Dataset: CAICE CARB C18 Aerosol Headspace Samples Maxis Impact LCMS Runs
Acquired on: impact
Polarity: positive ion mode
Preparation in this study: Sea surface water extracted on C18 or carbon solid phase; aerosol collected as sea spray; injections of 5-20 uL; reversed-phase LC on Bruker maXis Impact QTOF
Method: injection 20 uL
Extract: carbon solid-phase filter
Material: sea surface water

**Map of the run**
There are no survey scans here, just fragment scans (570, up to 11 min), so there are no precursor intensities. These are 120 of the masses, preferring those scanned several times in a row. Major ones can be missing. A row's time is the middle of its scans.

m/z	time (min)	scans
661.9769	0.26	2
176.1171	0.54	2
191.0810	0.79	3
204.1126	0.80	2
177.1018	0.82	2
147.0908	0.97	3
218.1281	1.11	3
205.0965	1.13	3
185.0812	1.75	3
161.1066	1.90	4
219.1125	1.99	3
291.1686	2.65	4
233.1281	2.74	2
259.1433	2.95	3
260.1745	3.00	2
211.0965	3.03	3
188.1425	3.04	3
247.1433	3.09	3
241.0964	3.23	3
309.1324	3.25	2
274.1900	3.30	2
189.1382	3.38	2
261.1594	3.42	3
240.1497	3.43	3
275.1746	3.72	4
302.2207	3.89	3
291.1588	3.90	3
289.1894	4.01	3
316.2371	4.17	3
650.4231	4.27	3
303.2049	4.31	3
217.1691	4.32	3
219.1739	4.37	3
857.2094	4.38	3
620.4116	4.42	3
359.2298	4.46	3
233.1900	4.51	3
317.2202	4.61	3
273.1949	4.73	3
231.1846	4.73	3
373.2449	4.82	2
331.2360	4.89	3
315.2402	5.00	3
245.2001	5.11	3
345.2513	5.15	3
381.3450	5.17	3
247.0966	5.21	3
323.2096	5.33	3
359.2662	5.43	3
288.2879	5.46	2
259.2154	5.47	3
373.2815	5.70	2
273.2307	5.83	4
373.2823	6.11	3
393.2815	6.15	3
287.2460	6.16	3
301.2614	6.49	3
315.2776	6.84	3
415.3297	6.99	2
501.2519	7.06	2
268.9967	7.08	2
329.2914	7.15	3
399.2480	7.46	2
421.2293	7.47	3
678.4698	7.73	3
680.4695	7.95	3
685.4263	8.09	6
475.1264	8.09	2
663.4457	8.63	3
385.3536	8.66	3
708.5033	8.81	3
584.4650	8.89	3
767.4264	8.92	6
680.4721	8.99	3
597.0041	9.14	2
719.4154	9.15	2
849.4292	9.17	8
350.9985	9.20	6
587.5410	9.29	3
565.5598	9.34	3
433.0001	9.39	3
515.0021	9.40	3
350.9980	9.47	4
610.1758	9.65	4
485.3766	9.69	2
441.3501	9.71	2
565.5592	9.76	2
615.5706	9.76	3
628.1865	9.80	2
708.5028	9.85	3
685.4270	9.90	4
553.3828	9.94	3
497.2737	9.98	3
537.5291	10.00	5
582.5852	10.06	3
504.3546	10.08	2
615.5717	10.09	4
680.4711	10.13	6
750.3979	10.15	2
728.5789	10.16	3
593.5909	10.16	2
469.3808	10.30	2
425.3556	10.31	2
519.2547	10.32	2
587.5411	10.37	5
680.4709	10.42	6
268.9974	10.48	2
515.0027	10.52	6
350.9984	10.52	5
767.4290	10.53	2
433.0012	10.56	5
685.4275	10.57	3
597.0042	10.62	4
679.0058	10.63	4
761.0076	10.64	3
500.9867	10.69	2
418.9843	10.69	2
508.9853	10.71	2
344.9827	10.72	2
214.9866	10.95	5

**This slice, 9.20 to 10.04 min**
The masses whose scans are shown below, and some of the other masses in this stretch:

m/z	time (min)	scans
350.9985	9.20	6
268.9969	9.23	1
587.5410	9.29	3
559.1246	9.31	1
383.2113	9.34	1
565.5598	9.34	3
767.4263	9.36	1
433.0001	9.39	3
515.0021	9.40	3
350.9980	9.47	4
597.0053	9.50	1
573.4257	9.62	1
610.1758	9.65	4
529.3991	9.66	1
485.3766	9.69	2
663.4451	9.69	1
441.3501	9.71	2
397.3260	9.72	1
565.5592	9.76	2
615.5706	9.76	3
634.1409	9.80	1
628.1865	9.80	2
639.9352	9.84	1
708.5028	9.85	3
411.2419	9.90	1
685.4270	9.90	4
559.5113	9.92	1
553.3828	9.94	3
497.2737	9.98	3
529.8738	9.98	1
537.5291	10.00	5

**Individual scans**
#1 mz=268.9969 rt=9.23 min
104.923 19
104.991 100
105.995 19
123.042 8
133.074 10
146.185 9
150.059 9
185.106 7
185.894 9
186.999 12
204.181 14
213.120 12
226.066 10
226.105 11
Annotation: Probably not a sample metabolite as such: salt cluster ion, C6H9O6Na4+. This scan alone may not settle the call.

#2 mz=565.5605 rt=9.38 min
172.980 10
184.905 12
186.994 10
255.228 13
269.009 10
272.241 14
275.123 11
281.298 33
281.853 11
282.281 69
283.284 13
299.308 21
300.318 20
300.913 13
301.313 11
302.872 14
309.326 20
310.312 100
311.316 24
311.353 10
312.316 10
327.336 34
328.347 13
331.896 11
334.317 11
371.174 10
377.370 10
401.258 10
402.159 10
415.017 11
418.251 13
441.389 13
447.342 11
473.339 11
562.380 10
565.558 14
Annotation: Formula candidates: C36H73N2O2+ 0.12. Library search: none.

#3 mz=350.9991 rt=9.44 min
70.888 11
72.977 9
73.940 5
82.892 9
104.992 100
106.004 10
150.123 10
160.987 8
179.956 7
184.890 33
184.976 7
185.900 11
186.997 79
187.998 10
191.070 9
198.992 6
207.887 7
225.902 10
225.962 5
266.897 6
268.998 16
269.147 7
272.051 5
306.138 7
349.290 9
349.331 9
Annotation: Probably not a sample metabolite as such: salt cluster ion, C8H12O8Na5+. This scan alone may not settle the call.

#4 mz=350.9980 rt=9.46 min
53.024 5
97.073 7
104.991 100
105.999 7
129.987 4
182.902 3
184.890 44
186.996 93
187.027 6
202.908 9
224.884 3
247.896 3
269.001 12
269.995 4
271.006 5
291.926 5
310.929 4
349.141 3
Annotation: Probably not a sample metabolite as such: salt cluster ion, C8H12O8Na5+. This scan alone may not settle the call.

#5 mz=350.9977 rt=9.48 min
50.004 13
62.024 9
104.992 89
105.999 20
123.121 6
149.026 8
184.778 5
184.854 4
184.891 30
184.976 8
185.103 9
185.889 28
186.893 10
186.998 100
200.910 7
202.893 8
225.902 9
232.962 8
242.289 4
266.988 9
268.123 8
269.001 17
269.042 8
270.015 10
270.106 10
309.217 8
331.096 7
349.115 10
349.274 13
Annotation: Probably not a sample metabolite as such: salt cluster ion, C8H12O8Na5+. This scan alone may not settle the call.

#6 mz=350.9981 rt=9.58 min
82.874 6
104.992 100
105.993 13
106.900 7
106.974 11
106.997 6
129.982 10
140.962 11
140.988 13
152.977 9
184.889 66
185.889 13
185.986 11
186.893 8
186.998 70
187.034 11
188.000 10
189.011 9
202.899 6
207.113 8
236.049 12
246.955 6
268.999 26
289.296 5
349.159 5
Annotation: Probably not a sample metabolite as such: salt cluster ion, C8H12O8Na5+. This scan alone may not settle the call.

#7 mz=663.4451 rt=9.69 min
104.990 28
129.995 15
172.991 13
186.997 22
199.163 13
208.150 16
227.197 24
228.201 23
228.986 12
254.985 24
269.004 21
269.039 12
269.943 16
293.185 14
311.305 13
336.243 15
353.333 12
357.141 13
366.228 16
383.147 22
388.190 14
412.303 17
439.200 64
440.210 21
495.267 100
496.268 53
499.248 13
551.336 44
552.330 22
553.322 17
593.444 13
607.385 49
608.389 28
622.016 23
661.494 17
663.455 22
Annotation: Ion formula C42H64O4P+; adduct and structure open. This scan alone may not settle the call.

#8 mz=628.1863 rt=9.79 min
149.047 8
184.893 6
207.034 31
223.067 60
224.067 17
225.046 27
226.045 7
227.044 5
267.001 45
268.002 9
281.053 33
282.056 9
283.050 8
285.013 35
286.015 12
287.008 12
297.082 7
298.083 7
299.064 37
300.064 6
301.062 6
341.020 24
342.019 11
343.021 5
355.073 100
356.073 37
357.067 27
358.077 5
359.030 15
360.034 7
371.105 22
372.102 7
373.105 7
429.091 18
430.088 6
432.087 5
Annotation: The ion is best explained as C27H34NO16+.
Fragment ions: 297.082: C10H17O10+ | 300.064: C19H10NO3+ | 357.067: C11H17O13+

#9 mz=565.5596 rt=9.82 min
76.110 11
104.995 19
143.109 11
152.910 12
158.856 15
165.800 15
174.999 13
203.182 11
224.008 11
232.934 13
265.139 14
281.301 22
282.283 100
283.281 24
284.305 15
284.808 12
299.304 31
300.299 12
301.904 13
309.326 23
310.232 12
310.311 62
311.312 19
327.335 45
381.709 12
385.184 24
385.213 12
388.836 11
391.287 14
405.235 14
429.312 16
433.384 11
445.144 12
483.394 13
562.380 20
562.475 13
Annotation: Ion formula probably C36H73N2O2+. This ion alone may not settle the call. Some main peaks are unassigned, so the spectrum may be mixed.

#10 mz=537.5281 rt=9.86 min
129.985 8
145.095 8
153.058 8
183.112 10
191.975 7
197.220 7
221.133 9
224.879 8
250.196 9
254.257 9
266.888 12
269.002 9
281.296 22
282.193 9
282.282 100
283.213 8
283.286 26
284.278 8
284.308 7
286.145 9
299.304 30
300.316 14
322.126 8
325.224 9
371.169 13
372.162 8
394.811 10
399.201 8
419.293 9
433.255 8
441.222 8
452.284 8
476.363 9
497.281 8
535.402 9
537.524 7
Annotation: [M+H]+ of C34H68N2O2; a weak lead is N-[2-(hexadecanoylamino)ethyl]hexadecanamide, CCCCCCCCCCCCCCCC(=O)NCCNC(=O)CCCCCCCCCCCCCCC or something close to it. This scan alone may not settle the call.
Fragment ions: 281.296: C18H37N2+ | 282.282: C18H36NO+ | 299.304: C18H39N2O+

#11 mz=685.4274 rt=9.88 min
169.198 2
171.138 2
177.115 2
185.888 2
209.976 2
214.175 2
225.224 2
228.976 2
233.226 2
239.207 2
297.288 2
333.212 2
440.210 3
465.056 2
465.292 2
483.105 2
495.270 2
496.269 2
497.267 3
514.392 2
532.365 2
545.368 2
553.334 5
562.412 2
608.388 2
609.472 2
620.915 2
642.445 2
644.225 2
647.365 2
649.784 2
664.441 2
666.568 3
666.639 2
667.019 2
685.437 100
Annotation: Ion formula probably C42H63NaO4P+. This ion alone may not settle the call.

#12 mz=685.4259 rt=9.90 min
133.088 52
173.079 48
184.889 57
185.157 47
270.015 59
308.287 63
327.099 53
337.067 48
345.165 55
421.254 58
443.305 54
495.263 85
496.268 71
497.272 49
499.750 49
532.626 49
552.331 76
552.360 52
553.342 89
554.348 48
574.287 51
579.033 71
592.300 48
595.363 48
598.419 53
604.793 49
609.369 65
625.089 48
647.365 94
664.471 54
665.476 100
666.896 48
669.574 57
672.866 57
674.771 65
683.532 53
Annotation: Ion formula probably C42H63NaO4P+. This ion alone may not settle the call.

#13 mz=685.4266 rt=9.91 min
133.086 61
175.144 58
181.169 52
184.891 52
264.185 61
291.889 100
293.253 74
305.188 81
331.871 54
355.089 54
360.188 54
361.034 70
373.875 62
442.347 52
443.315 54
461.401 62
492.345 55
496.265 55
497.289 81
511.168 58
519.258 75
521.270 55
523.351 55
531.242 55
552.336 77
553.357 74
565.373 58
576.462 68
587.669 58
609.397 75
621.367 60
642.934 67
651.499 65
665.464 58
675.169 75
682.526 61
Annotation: Ion formula probably C42H63NaO4P+. This ion alone may not settle the call.

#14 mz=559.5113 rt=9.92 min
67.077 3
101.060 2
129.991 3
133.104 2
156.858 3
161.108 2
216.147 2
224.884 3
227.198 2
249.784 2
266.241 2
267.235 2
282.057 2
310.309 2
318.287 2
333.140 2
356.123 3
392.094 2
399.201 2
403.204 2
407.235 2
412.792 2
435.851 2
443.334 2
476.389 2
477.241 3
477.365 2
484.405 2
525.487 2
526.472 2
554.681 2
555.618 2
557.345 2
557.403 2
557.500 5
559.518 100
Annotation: Appears at about the same time as scan 10, and the two masses fit one molecule, C34H68N2O2, as [M+H]+ there and [M+Na]+ here. That would make the ion C34H68N2NaO2+.

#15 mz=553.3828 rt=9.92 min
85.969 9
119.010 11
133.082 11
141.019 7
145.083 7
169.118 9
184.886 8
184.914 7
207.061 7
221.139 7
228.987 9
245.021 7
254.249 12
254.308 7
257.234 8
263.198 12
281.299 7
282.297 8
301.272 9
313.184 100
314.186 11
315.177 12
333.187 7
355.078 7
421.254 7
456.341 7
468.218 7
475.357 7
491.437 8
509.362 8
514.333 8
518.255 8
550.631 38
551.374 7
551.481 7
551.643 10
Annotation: Ion formula probably C30H58NaO5S+. This scan alone may not settle the call.
Ranked candidates for C30H58O5S [M+Na]+: Didodecyl 3,3'-sulphinylbispropionate, CCCCCCCCCCCCOC(=O)CC[S+]([O-])CCC(=O)OCCCCCCCCCCCC: 0.24 | none of these: 0.76
Fragment ions: 141.019: C6H5O4+ | 301.272: C18H37O3+

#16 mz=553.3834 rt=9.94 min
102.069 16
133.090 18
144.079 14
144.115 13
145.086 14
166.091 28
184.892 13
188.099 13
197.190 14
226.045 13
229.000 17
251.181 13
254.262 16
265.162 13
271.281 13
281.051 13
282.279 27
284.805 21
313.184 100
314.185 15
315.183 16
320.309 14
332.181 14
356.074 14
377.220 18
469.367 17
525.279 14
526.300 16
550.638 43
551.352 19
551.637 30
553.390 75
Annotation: Ion formula probably C30H58NaO5S+. This scan alone may not settle the call.

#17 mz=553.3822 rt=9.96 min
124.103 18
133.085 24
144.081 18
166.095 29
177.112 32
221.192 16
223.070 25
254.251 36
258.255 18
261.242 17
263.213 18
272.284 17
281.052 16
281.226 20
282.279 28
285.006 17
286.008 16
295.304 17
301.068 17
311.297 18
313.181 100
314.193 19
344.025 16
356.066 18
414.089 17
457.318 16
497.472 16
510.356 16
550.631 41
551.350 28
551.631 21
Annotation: Ion formula probably C30H58NaO5S+. This scan alone may not settle the call.

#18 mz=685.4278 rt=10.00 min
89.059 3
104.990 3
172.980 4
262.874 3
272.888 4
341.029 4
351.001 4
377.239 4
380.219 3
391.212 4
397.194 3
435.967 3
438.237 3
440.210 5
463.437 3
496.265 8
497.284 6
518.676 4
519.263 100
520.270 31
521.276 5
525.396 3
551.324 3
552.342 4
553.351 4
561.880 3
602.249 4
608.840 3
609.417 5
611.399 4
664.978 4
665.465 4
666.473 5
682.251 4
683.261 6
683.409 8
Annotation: Ion formula probably C42H63NaO4P+. This ion alone may not settle the call.

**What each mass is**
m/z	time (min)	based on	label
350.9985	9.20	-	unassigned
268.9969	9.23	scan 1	probably a salt cluster ion
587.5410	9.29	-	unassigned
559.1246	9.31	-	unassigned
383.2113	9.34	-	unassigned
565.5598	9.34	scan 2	unassigned
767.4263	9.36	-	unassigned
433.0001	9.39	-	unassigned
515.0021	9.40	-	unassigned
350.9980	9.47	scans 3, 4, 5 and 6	probably a salt cluster ion
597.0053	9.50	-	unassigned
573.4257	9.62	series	likely a PEG-type polymer or detergent, in a series 44.026 Da apart in neutral mass
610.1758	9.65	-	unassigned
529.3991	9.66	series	likely a PEG-type polymer or detergent, in a series 44.026 Da apart in neutral mass
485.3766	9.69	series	likely a PEG-type polymer or detergent, in a series 44.026 Da apart in neutral mass
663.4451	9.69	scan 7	probably C42H64O4P+
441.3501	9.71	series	likely a PEG-type polymer or detergent, in a series 44.026 Da apart in neutral mass
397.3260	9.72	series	likely a PEG-type polymer or detergent, in a series 44.026 Da apart in neutral mass
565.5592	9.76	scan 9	tentatively C36H73N2O2+ (the spectrum may be mixed)
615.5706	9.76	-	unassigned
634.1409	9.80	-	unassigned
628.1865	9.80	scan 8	C27H34NO16+
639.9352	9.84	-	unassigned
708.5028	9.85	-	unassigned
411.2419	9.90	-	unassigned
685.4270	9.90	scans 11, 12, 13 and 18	tentatively C42H63NaO4P+
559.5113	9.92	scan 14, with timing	probably [M+Na]+ of the molecule that gives 537.5291 (tentatively N-[2-(hexadecanoylamino)ethyl]hexadecanamide or an isomer), usually a lab contaminant
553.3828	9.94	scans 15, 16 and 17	tentatively C30H58NaO5S+
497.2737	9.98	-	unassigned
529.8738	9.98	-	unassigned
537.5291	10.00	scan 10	tentatively N-[2-(hexadecanoylamino)ethyl]hexadecanamide or an isomer, C34H68N2O2 [M+H]+, usually a lab contaminant

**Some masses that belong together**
- At 10.00 min, 2 masses probably come from one molecule, tentatively N-[2-(hexadecanoylamino)ethyl]hexadecanamide or an isomer (C34H68N2O2), usually a lab contaminant: 537.5291 [M+H]+ and 559.5113 [M+Na]+.